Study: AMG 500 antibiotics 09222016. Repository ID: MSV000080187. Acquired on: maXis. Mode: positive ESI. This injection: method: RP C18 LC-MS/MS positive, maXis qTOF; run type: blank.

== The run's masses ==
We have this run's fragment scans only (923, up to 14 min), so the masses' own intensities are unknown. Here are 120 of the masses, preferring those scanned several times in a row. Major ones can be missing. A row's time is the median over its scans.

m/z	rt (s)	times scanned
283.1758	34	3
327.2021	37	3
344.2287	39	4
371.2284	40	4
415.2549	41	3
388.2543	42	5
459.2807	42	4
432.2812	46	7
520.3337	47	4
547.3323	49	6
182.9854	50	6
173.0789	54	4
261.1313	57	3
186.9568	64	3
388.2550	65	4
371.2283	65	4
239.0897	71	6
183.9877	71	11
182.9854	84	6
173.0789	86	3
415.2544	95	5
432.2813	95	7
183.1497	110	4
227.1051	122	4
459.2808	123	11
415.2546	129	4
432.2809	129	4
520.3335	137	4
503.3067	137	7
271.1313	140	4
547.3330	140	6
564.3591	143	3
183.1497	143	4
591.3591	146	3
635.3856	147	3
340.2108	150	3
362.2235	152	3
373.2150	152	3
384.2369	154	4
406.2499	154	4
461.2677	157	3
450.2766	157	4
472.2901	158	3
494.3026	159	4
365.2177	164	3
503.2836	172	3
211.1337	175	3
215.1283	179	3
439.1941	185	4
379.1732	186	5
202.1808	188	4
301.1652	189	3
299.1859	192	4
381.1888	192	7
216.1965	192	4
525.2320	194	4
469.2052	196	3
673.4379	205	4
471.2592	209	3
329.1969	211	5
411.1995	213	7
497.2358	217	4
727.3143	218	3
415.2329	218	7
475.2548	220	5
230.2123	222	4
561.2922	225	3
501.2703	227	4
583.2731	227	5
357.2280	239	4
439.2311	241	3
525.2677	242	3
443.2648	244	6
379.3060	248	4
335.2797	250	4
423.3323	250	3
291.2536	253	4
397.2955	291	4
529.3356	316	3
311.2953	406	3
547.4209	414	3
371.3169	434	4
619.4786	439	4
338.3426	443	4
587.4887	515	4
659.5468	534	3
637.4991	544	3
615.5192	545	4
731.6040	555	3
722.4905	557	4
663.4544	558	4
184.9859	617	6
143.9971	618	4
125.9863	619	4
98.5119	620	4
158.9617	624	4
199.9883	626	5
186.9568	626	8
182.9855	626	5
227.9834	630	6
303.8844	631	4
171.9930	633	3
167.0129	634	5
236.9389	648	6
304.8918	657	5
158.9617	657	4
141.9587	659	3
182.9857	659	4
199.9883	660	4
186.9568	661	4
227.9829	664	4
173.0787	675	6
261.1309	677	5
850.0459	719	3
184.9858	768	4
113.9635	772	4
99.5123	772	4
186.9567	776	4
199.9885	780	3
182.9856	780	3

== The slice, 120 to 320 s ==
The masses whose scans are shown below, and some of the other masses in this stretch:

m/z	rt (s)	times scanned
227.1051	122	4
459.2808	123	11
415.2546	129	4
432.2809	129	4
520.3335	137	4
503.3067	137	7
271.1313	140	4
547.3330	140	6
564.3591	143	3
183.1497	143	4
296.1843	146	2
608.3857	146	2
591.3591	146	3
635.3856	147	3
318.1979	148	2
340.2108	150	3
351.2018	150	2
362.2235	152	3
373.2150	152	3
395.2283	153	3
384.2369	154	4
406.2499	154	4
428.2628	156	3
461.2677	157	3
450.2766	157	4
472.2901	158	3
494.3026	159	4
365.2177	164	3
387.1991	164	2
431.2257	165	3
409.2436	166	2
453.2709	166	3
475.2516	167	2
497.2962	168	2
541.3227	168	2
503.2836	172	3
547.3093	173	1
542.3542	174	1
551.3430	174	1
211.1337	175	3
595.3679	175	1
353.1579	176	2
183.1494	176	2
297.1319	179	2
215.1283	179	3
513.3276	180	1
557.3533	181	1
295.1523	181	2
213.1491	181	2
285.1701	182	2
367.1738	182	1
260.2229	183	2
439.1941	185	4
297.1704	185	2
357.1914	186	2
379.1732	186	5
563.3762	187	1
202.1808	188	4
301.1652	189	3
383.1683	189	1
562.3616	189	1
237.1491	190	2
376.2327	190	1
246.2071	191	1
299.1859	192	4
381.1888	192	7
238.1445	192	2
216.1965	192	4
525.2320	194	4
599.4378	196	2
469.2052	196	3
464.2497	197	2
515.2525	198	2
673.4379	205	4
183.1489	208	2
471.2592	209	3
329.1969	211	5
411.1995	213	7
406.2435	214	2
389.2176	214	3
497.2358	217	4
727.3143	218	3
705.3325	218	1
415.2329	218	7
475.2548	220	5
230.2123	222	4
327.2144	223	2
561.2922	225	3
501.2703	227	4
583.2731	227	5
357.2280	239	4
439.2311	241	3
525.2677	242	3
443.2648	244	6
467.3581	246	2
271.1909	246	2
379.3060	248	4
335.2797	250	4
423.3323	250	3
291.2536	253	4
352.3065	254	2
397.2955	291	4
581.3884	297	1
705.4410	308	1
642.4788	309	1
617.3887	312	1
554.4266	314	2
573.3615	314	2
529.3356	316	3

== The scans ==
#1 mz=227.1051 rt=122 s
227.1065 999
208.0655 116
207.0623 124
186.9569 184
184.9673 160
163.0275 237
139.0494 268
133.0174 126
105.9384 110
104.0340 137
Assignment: No annotation.

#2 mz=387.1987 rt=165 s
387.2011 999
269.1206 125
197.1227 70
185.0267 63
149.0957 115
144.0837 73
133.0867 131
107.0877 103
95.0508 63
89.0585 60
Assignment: The ion is C17H32NaO8+. This ion alone may not settle the call.

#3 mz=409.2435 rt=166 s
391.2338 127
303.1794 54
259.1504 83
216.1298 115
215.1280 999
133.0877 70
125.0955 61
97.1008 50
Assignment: Likely formula C19H36O9 ([M+H]+, ion C19H37O9+).
Annotated peaks: m/z 97.1008 C7H13+ | m/z 125.0955 C8H13O+ | m/z 215.1280 C11H19O4+ (loss of C8H18O5) | m/z 303.1794 C15H27O6+ (loss of C4H10O3) | m/z 391.2338 C19H35O8+ (loss of H2O)
Chance of each structure for C19H36O9 [M+H]+: O=C(O)CCCCCCCC(=O)OCCOCCOCCOCCOCCO (in silico) (0.20) | something else (0.80)

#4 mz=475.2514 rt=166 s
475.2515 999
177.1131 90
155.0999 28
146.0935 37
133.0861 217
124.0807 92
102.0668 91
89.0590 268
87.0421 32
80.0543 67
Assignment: Likely formula C21H40O10 ([M+Na]+, ion C21H40NaO10+). This ion alone may not settle the call.
Annotated peaks: m/z 89.0590 C4H9O2+ | m/z 133.0861 C6H13O3+ | m/z 177.1131 C8H17O4+ | m/z 475.2515 C21H40NaO10+ (precursor)

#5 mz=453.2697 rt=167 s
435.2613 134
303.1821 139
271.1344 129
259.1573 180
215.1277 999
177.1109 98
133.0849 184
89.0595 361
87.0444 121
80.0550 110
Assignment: Appears at about the same time as scan 4, and together they fit one molecule, C21H40O10, as [M+Na]+ there and [M+H]+ here. The ion is then C21H41O10+.
Annotated peaks: m/z 87.0444 C4H7O2+ | m/z 89.0595 C4H9O2+ | m/z 133.0849 C6H13O3+ | m/z 177.1109 C8H17O4+ | m/z 215.1277 C11H19O4+ | m/z 435.2613 C21H39O9+ (loss of H2O)
Chance of each structure for C21H40O10 [M+H]+: O=C(O)CCCCCCCC(=O)OCCOCCOCCOCCOCCOCCO (in silico) (0.20) | something else (0.80)

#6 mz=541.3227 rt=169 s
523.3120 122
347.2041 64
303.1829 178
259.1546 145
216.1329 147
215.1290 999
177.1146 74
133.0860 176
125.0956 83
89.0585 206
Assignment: Ion formula probably C25H49O12+.
Annotated peaks: m/z 125.0956 C8H13O+ | m/z 133.0860 C6H13O3+ | m/z 215.1290 C11H19O4+ | m/z 259.1546 C13H23O5+ | m/z 347.2041 C17H31O7+ (loss of C8H18O5) | m/z 523.3120 C25H47O11+ (loss of H2O)
Chance of each structure for C25H48O12 [M+H]+: O=C(O)CCCCCCCC(=O)OCCOCCOCCOCCOCCOCCOCCOCCO (in silico) (0.17) | something else (0.83)

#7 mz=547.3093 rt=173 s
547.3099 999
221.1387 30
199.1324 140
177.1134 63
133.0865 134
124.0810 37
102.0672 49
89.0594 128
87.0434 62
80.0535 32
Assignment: Low-mass fragments fit 133.0865 C6H13O3+, 89.0594 C4H9O2+, 87.0434 C4H7O2+. Often a marker: 133.0865 (polyethylene glycol unit), 89.0594 (polyethylene glycol unit); isomers are possible.

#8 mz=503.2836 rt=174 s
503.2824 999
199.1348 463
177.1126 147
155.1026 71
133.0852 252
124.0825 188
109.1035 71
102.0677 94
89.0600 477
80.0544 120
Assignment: Low-mass fragments fit 89.0600 C4H9O2+. Often a marker: 89.0600 (polyethylene glycol unit); isomers are possible.

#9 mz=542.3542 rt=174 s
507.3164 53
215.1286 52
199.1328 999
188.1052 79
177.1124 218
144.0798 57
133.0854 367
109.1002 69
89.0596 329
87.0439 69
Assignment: Low-mass fragments fit 89.0596 C4H9O2+, 87.0439 C4H7O2+. Often a marker: 89.0596 (polyethylene glycol unit); isomers are possible.

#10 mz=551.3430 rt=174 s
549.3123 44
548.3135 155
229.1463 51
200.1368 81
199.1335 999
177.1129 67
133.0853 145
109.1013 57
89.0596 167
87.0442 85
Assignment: Low-mass fragments fit 109.1013 C8H13+, 89.0596 C4H9O2+, 87.0442 C4H7O2+. Often a marker: 89.0596 (polyethylene glycol unit); isomers are possible.

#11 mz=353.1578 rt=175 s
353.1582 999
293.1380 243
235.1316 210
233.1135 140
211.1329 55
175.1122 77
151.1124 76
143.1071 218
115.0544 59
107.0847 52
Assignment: Ion formula probably C16H26NaO7+. This scan alone may not settle the call.
Annotated peaks: m/z 107.0847 C8H11+ | m/z 115.0544 C9H7+ | m/z 143.1071 C8H15O2+ | m/z 151.1124 C10H15O+ | m/z 175.1122 C12H15O+ | m/z 211.1329 C12H19O3+ (loss of C4H7NaO4) | m/z 233.1135 C12H18NaO3+ (loss of C4H8O4) | m/z 293.1380 C16H21O5+ | m/z 353.1582 C16H26NaO7+ (precursor)

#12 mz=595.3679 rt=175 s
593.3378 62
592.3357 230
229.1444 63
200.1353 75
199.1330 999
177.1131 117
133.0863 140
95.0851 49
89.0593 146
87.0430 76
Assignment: Low-mass fragments fit 133.0863 C6H13O3+, 89.0593 C4H9O2+, 87.0430 C4H7O2+.

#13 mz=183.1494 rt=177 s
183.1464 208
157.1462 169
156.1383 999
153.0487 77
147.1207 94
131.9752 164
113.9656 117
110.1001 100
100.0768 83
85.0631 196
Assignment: Likely formula C10H18N2O ([M+H]+, ion C10H19N2O+). This scan alone may not settle the call.
Annotated peaks: m/z 156.1383 C9H18NO+ (loss of HCN)

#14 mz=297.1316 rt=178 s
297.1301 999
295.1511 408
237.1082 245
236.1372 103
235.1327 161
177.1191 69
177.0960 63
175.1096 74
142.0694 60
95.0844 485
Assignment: The ion is C13H22NaO6+. This scan alone may not settle the call.

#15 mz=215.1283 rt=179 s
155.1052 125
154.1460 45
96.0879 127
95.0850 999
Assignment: Likely formula C11H18O4 ([M+H]+, ion C11H19O4+). This scan alone may not settle the call.
Annotated peaks: m/z 95.0850 C7H11+ (loss of C4H8O4)

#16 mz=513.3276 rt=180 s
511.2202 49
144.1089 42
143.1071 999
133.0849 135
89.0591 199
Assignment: Tentatively CCCCCC(=O)OCCOCCOCCOCCOCCOCCOCCOCCOCCO (C24H48O11, [M+H]+).
Annotated peaks: m/z 89.0591 C4H9O2+ | m/z 133.0849 C6H13O3+ | m/z 143.1071 C8H15O2+
Chance of each structure for C24H48O11 [M+H]+: CCCCCC(=O)OCCOCCOCCOCCOCCOCCOCCOCCOCCO (0.56) | something else (0.44)

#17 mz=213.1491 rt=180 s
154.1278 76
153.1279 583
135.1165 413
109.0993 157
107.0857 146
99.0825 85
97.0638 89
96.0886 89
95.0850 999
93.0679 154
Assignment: The ion is C12H21O3+. This scan alone may not settle the call.
Annotated peaks: m/z 95.0850 C7H11+ (loss of C5H10O3) | m/z 97.0638 C6H9O+ (loss of C6H12O2) | m/z 107.0857 C8H11+ (loss of C4H10O3) | m/z 135.1165 C10H15+ (loss of C2H6O3) | m/z 153.1279 C10H17O+ (loss of C2H4O2)

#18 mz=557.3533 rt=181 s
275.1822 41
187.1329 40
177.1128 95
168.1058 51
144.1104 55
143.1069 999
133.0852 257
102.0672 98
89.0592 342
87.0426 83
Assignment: [M+H]+ of C26H52O12, probably CCCCCC(=O)OCCOCCOCCOCCOCCOCCOCCOCCOCCOCCO.
Annotated peaks: m/z 89.0592 C4H9O2+ (piece *CCOCCO) | m/z 133.0852 C6H13O3+ (piece *CCOCCOCCO) | m/z 143.1069 C8H15O2+ (piece *CCOC(=O)CCCCC) | m/z 177.1128 C8H17O4+ (piece *CCOCCOCCOCCO) | m/z 187.1329 C10H19O3+ (piece *CCOCCOC(=O)CCCCC)
Chance of each structure for C26H52O12 [M+H]+: CCCCCC(=O)OCCOCCOCCOCCOCCOCCOCCOCCOCCOCCO (0.72) | something else (0.28)

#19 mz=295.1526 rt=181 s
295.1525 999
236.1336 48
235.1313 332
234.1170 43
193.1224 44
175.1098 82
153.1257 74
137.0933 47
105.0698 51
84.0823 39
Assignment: Precursor loses C2H4O2 to 235.1313. Low-mass fragments fit 105.0698 C8H9+.

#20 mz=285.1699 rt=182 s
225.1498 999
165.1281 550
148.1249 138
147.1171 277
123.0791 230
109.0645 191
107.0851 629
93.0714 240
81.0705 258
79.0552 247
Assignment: Likely formula C15H24O5 ([M+H]+, ion C15H25O5+).
Annotated peaks: m/z 79.0552 C6H7+ | m/z 81.0705 C6H9+ | m/z 107.0851 C8H11+ (loss of C7H14O5) | m/z 109.0645 C7H9O+ (loss of C8H16O4) | m/z 147.1171 C11H15+ (loss of C4H10O5) | m/z 148.1249 C11H16+• | m/z 165.1281 C11H17O+ (loss of C4H8O4) | m/z 225.1498 C13H21O3+ (loss of C2H4O2)
Chance of each structure for C15H24O5 [M+H]+: C=CCC1OC(COC(C)=O)C(OC(C)=O)C(C)C1C (0.05) | C=CCC1OC(COC(C)=O)C(C)C(C)C1OC(C)=O (0.05) | CC(=O)OCCC12OC1(C)CC(OC(C)=O)CC2(C)C (0.04) | something else (0.86)

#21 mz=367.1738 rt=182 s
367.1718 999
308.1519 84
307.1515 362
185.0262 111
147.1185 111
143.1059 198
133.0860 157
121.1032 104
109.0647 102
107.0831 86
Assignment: Ion formula probably C17H28NaO7+. This scan alone may not settle the call.
Annotated peaks: m/z 109.0647 C7H9O+ | m/z 133.0860 C6H13O3+ | m/z 143.1059 C8H15O2+ | m/z 307.1515 C15H24NaO5+ (loss of C2H4O2) | m/z 367.1718 C17H28NaO7+ (precursor)

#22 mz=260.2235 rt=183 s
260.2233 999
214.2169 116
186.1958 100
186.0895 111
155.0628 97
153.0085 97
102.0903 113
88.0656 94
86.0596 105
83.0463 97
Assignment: Ion formula probably C14H30NO3+. This scan alone may not settle the call.

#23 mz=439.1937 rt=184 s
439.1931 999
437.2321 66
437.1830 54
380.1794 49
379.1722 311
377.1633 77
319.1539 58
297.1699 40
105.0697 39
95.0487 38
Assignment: Ion formula probably C20H32NaO9+.
Annotated peaks: m/z 95.0487 C6H7O+ | m/z 105.0697 C8H9+ | m/z 297.1699 C16H25O5+ (loss of C4H7NaO4) | m/z 319.1539 C18H23O5+ | m/z 379.1722 C18H28NaO7+ (loss of C2H4O2) | m/z 380.1794 C18H29NaO7+• | m/z 439.1931 C20H32NaO9+ (precursor)

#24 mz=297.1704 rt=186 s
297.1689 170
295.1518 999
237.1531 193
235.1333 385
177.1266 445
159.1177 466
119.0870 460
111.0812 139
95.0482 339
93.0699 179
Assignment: Ion formula probably C16H25O5+. This scan alone may not settle the call.

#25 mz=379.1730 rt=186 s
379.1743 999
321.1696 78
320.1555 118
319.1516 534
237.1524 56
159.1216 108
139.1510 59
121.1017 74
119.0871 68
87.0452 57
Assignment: Ion formula probably C18H28NaO7+.
Annotated peaks: m/z 121.1017 C9H13+ | m/z 319.1516 C16H24NaO5+ (loss of C2H4O2) | m/z 321.1696 C18H25O5+ | m/z 379.1743 C18H28NaO7+ (precursor)

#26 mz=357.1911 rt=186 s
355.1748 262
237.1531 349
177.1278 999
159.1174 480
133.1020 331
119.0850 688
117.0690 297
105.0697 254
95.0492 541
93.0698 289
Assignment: Likely formula C18H28O7 ([M+H]+, ion C18H29O7+).
Annotated peaks: m/z 93.0698 C7H9+ | m/z 95.0492 C6H7O+ | m/z 105.0697 C8H9+ | m/z 117.0690 C9H9+ | m/z 119.0850 C9H11+ | m/z 133.1020 C10H13+ | m/z 159.1174 C12H15+ (loss of C6H14O7) | m/z 177.1278 C12H17O+ (loss of C6H12O6)

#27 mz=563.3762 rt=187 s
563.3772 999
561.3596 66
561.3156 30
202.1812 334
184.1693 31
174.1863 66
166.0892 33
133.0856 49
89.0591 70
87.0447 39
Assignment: Ion formula probably C27H56NaO10+. This ion alone may not settle the call.

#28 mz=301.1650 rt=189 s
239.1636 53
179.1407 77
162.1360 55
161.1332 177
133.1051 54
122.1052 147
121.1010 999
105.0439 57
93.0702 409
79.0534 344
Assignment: Likely formula C15H24O6 ([M+H]+, ion C15H25O6+).
Annotated peaks: m/z 79.0534 C6H7+ | m/z 93.0702 C7H9+ | m/z 121.1010 C9H13+ (loss of C6H12O6) | m/z 161.1332 C12H17+ (loss of C3H8O6) | m/z 239.1636 C14H23O3+ (loss of CH2O3)

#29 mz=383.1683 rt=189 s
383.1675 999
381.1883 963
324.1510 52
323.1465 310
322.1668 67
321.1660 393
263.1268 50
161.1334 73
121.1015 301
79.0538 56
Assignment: Likely formula C17H28O8 ([M+Na]+, ion C17H28NaO8+).
Annotated peaks: m/z 79.0538 C6H7+ | m/z 121.1015 C9H13+ | m/z 161.1334 C12H17+ | m/z 321.1660 C16H26NaO5+ (loss of CH2O3) | m/z 323.1465 C15H24NaO6+ (loss of C2H4O2) | m/z 383.1675 C17H28NaO8+ (precursor)
Chance of each structure for C17H28O8 [M+Na]+: 4,6,8-triacetyloxynonan-2-yl acetate, CC(=O)OC(C)CC(CC(CC(C)OC(C)=O)OC(C)=O)OC(C)=O (0.25) | [5-acetyloxy-3,3-bis(2-acetyloxyethyl)pentyl] acetate, CC(=O)OCCC(CCOC(C)=O)(CCOC(C)=O)CCOC(C)=O (0.23) | [(2R,3R,4R,5S)-3,4,5-triacetyloxynonan-2-yl] acetate, CCCCC(OC(C)=O)C(OC(C)=O)C(OC(C)=O)C(C)OC(C)=O (0.08) | something else (0.44)

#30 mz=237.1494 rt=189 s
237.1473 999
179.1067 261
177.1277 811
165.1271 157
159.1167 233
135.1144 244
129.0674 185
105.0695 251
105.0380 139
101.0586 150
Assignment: Ion formula probably C14H21O3+.
Annotated peaks: m/z 101.0586 C5H9O2+ (loss of C9H12O) | m/z 105.0695 C8H9+ (loss of C6H12O3) | m/z 159.1167 C12H15+ (loss of C2H6O3) | m/z 165.1271 C11H17O+ (loss of C3H4O2) | m/z 177.1277 C12H17O+ (loss of C2H4O2) | m/z 179.1067 C11H15O2+ (loss of C3H6O) | m/z 237.1473 C14H21O3+ (precursor)

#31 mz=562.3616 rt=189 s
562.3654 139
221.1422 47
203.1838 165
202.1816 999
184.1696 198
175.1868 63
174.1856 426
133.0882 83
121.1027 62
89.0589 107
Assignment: Low-mass fragments fit 174.1856 C10H24NO+, 89.0589 C4H9O2+.

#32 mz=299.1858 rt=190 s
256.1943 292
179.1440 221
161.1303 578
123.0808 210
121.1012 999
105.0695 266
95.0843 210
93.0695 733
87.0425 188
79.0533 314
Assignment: Likely formula C16H26O5 ([M+H]+, ion C16H27O5+).
Annotated peaks: m/z 79.0533 C6H7+ | m/z 93.0695 C7H9+ | m/z 105.0695 C8H9+ (loss of C8H18O5) | m/z 121.1012 C9H13+ (loss of C7H14O5) | m/z 123.0808 C8H11O+ (loss of C8H16O4) | m/z 179.1440 C12H19O+ (loss of C4H8O4)

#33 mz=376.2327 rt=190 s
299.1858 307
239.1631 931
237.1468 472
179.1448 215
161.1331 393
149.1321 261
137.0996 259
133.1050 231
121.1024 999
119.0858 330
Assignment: The ion is C18H34NO7+. This scan alone may not settle the call.

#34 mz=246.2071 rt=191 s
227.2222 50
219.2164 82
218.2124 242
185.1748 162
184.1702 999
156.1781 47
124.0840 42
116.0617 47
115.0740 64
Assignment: Likely formula C13H27NO3 ([M+H]+, ion C13H28NO3+). This scan alone may not settle the call.
Annotated peaks: m/z 184.1702 C11H22NO+ (loss of C2H6O2) | m/z 218.2124 C12H28NO2+ (loss of CO)

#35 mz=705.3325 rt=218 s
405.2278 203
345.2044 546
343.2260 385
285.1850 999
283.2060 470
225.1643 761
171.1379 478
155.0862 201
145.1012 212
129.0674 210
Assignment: Low-mass fragments fit 155.0862 C12H11+, 145.1012 C11H13+. Ranked ion formulas (unconfirmed): C33H53O16+, score 0.46.

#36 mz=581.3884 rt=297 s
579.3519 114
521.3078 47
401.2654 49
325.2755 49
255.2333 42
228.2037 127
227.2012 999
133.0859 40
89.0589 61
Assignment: [M+H]+ of C29H56O11; a weak lead is CCCCCCCCCCCC(=O)OCCOCCOCCOCCOCCOCCOCCOCCC(=O)O or something close to it.
Annotated peaks: m/z 89.0589 C4H9O2+ | m/z 133.0859 C6H13O3+ | m/z 227.2012 C14H27O2+ | m/z 255.2333 C16H31O2+ | m/z 325.2755 C20H37O3+
Chance of each structure for C29H56O11 [M+H]+: CCCCCCCCCCCC(=O)OCCOCCOCCOCCOCCOCCOCCOCCC(=O)O (0.25) | CCCCCCCCCCCC(=O)OCCOCCOCCOCCOCCOCCOCCOCC(=O)OC (0.14) | something else (0.61)

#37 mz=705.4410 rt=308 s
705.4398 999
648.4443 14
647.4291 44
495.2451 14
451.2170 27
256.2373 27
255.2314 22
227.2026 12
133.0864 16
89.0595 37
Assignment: Low-mass fragments fit 133.0864 C6H13O3+, 89.0595 C4H9O2+. Often a marker: 133.0864 (polyethylene glycol unit), 89.0595 (polyethylene glycol unit); isomers are possible.

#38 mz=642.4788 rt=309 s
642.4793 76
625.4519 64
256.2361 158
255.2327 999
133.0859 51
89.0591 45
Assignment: [M+NH4]+ of C32H64O11; probably CCCCCCCCCCCCCC(=O)OCCOCCOCCOCCOCCOCCOCCOCCOCCO or a near isomer. Class: Fatty Acyls.
Annotated peaks: m/z 89.0591 C4H9O2+ | m/z 133.0859 C6H13O3+ | m/z 255.2327 C16H31O2+ | m/z 625.4519 C32H65O11+ (loss of NH3) | m/z 642.4793 C32H68NO11+ (precursor)

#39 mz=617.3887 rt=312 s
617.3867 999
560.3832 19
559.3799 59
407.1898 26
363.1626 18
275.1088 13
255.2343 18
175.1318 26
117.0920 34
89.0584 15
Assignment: Likely formula C30H58O11 ([M+Na]+, ion C30H58NaO11+). This scan alone may not settle the call.
Annotated peaks: m/z 175.1318 C9H19O3+ | m/z 275.1088 C10H20NaO7+ | m/z 617.3867 C30H58NaO11+ (precursor)
Chance of each structure for C30H58O11 [M+Na]+: CCCCCCCCCCCCCC(=O)OCCOCCOCCOCCOCCOCCOCCOCC(=O)O (in silico) (0.16) | something else (0.84)

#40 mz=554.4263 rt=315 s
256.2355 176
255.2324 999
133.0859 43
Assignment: [M+NH4]+ of C28H56O9; probably CCCCCCCCCCCCCC(=O)OCCOCCOCCOCCOCCOCCOCCO or a near isomer.
Annotated peaks: m/z 133.0859 C6H13O3+ | m/z 255.2324 C16H31O2+

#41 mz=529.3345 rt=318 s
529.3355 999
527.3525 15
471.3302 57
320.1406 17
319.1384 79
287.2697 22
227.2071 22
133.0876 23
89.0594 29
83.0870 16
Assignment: Likely formula C26H50O9 ([M+Na]+, ion C26H50NaO9+). This scan alone may not settle the call.
Annotated peaks: m/z 89.0594 C4H9O2+ | m/z 319.1384 C14H23O8+ | m/z 529.3355 C26H50NaO9+ (precursor)
Chance of each structure for C26H50O9 [M+Na]+: CCCCCCCCCCCCCC(=O)OCCOCCOCCOCCOCCOCC(=O)O (in silico) (0.19) | something else (0.81)

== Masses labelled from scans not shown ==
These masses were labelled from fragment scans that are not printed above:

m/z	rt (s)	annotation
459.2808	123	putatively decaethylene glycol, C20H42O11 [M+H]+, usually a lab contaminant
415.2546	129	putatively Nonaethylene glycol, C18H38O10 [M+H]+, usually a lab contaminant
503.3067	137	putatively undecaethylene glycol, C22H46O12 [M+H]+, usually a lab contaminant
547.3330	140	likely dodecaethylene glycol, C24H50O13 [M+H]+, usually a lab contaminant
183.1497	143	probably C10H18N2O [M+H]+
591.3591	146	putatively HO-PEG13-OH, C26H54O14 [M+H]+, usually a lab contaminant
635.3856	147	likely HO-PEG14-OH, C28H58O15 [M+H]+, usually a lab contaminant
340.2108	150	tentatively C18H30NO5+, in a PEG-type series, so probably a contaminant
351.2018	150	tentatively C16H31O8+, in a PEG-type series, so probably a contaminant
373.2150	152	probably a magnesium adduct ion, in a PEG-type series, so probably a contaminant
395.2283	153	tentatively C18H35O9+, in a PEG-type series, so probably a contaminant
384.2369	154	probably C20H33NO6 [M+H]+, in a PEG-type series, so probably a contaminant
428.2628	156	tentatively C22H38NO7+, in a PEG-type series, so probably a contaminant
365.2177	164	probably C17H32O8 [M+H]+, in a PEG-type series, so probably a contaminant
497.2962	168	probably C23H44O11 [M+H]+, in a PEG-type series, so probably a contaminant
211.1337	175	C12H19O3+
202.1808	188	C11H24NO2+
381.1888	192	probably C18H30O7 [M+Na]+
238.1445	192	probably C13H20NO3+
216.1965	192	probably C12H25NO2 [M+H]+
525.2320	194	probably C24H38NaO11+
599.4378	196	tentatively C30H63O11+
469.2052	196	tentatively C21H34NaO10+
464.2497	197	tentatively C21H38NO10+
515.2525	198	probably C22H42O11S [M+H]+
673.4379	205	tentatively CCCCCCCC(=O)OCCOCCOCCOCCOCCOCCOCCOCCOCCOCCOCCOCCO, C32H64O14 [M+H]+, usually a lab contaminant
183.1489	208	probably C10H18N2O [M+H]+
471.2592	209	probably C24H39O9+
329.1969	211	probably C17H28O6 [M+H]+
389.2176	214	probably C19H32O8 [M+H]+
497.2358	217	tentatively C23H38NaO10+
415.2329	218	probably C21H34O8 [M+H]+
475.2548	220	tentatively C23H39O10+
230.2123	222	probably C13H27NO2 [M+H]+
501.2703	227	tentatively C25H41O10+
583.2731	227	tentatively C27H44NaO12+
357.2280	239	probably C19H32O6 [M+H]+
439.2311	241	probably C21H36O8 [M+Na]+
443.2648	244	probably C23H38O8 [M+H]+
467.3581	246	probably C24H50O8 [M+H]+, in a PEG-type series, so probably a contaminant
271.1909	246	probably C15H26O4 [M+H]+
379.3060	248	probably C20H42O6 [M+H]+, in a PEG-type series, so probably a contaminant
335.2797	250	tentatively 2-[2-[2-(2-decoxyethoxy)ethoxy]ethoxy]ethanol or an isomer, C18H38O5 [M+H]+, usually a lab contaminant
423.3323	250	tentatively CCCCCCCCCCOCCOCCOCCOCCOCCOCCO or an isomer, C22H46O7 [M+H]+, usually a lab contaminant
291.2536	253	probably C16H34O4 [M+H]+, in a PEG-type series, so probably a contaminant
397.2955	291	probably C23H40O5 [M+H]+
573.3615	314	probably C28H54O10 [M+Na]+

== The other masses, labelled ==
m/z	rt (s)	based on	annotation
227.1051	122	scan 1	not assigned
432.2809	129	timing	probably [M+NH4]+ of the molecule that gives 415.2546 (putatively Nonaethylene glycol), usually a lab contaminant
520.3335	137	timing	probably [M+NH4]+ of the molecule that gives 503.3067 (putatively undecaethylene glycol), usually a lab contaminant
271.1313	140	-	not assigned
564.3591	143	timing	probably [M+NH4]+ of the molecule that gives 547.3330 (likely dodecaethylene glycol), usually a lab contaminant
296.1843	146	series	probably an ethoxylated polymer, in a series 44.026 Da apart in neutral mass
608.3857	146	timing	probably [M+NH4]+ of the molecule that gives 591.3591 (putatively HO-PEG13-OH), usually a lab contaminant
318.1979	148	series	probably an ethoxylated polymer, in a series 44.026 Da apart in neutral mass
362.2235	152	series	probably an ethoxylated polymer, in a series 44.026 Da apart in neutral mass
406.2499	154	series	probably an ethoxylated polymer, in a series 44.026 Da apart in neutral mass
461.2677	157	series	probably an ethoxylated polymer, in a series 44.026 Da apart in neutral mass
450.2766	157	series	probably an ethoxylated polymer, in a series 44.026 Da apart in neutral mass
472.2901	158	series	probably an ethoxylated polymer, in a series 44.026 Da apart in neutral mass
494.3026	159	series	probably an ethoxylated polymer, in a series 44.026 Da apart in neutral mass
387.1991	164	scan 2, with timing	probably [M+Na]+ of the molecule that gives 365.2177 (C17H32O8), in a PEG-type series, so probably a contaminant
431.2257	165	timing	probably [M+Na]+ of the molecule that gives 409.2436 (C19H36O9), in a PEG-type series, so probably a contaminant
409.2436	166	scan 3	probably C19H36O9 [M+H]+, in a PEG-type series, so probably a contaminant
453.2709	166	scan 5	probably C21H40O10 [M+H]+, in a PEG-type series, so probably a contaminant
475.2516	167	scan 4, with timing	probably [M+Na]+ of the molecule that gives 453.2709 (C21H40O10), in a PEG-type series, so probably a contaminant
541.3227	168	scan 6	tentatively C25H49O12+, in a PEG-type series, so probably a contaminant
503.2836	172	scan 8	not assigned
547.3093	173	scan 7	not assigned
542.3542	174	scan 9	not assigned
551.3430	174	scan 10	not assigned
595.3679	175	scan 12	not assigned
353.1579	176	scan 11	tentatively C16H26NaO7+
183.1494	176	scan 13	probably C10H18N2O [M+H]+
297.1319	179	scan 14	probably C13H22NaO6+
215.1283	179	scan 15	probably C11H18O4 [M+H]+
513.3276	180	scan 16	tentatively CCCCCC(=O)OCCOCCOCCOCCOCCOCCOCCOCCOCCO, C24H48O11 [M+H]+, usually a lab contaminant
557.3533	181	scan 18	likely CCCCCC(=O)OCCOCCOCCOCCOCCOCCOCCOCCOCCOCCO, C26H52O12 [M+H]+, usually a lab contaminant
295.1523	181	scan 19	not assigned
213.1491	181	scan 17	probably C12H21O3+
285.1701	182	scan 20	probably C15H24O5 [M+H]+
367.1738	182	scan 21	tentatively C17H28NaO7+
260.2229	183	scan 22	tentatively C14H30NO3+
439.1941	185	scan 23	tentatively C20H32NaO9+
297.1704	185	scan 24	tentatively C16H25O5+
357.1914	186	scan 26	probably C18H28O7 [M+H]+
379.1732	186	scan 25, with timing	probably [M+Na]+ of the molecule that gives 357.1914 (C18H28O7)
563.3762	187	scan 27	tentatively C27H56NaO10+
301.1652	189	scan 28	probably C15H24O6 [M+H]+
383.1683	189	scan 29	probably C17H28O8 [M+Na]+
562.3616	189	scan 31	not assigned
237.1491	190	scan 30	tentatively C14H21O3+
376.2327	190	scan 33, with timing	probably [M+NH4]+ of the molecule that gives 381.1888 (C18H30O7)
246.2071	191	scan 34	probably C13H27NO3 [M+H]+
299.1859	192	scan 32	probably C16H26O5 [M+H]+
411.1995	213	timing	probably [M+Na]+ of the molecule that gives 389.2176 (C19H32O8)
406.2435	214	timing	probably [M+NH4]+ of the molecule that gives 389.2176 (C19H32O8)
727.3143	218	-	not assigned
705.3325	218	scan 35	not assigned
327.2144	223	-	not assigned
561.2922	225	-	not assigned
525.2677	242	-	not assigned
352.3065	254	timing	probably [M+NH4]+ of the molecule that gives 335.2797 (C18H38O5), usually a lab contaminant
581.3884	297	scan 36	tentatively CCCCCCCCCCCC(=O)OCCOCCOCCOCCOCCOCCOCCOCCC(=O)O or an isomer, C29H56O11 [M+H]+, usually a lab contaminant
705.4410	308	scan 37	not assigned
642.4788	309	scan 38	likely CCCCCCCCCCCCCC(=O)OCCOCCOCCOCCOCCOCCOCCOCCOCCO or an isomer, C32H64O11 [M+NH4]+, usually a lab contaminant
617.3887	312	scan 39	probably C30H58O11 [M+Na]+
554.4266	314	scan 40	likely CCCCCCCCCCCCCC(=O)OCCOCCOCCOCCOCCOCCOCCO or an isomer, C28H56O9 [M+NH4]+, usually a lab contaminant
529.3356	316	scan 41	probably C26H50O9 [M+Na]+

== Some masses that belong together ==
- At 129 s, 2 masses probably come from one molecule, putatively Nonaethylene glycol (C18H38O10), usually a lab contaminant: 415.2546 [M+H]+ and 432.2809 [M+NH4]+.
- At 137 s, 2 masses probably come from one molecule, putatively undecaethylene glycol (C22H46O12), usually a lab contaminant: 503.3067 [M+H]+ and 520.3335 [M+NH4]+.
- At 140 s, 2 masses probably come from one molecule, likely dodecaethylene glycol (C24H50O13), usually a lab contaminant: 547.3330 [M+H]+ and 564.3591 [M+NH4]+.
- At 146 s, 2 masses probably come from one molecule, putatively HO-PEG13-OH (C26H54O14), usually a lab contaminant: 591.3591 [M+H]+ and 608.3857 [M+NH4]+.
- At 164 s, 2 masses probably come from one molecule, C17H32O8, in a PEG-type series, so probably a contaminant: 365.2177 [M+H]+ and 387.1991 [M+Na]+.
- At 166 s, 2 masses probably come from one molecule, C19H36O9, in a PEG-type series, so probably a contaminant: 409.2436 [M+H]+ and 431.2257 [M+Na]+.
- At 166 s, 2 masses probably come from one molecule, C21H40O10, in a PEG-type series, so probably a contaminant: 453.2709 [M+H]+ and 475.2516 [M+Na]+.
- At 186 s, 2 masses probably come from one molecule, C18H28O7: 357.1914 [M+H]+ and 379.1732 [M+Na]+.
- At 192 s, 2 masses probably come from one molecule, C18H30O7: 381.1888 [M+Na]+ and 376.2327 [M+NH4]+.
- At 214 s, 3 masses probably come from one molecule, C19H32O8: 389.2176 [M+H]+, 411.1995 [M+Na]+ and 406.2435 [M+NH4]+.
- At 250 s, 2 masses probably come from one molecule, tentatively 2-[2-[2-(2-decoxyethoxy)ethoxy]ethoxy]ethanol or an isomer (C18H38O5), usually a lab contaminant: 335.2797 [M+H]+ and 352.3065 [M+NH4]+.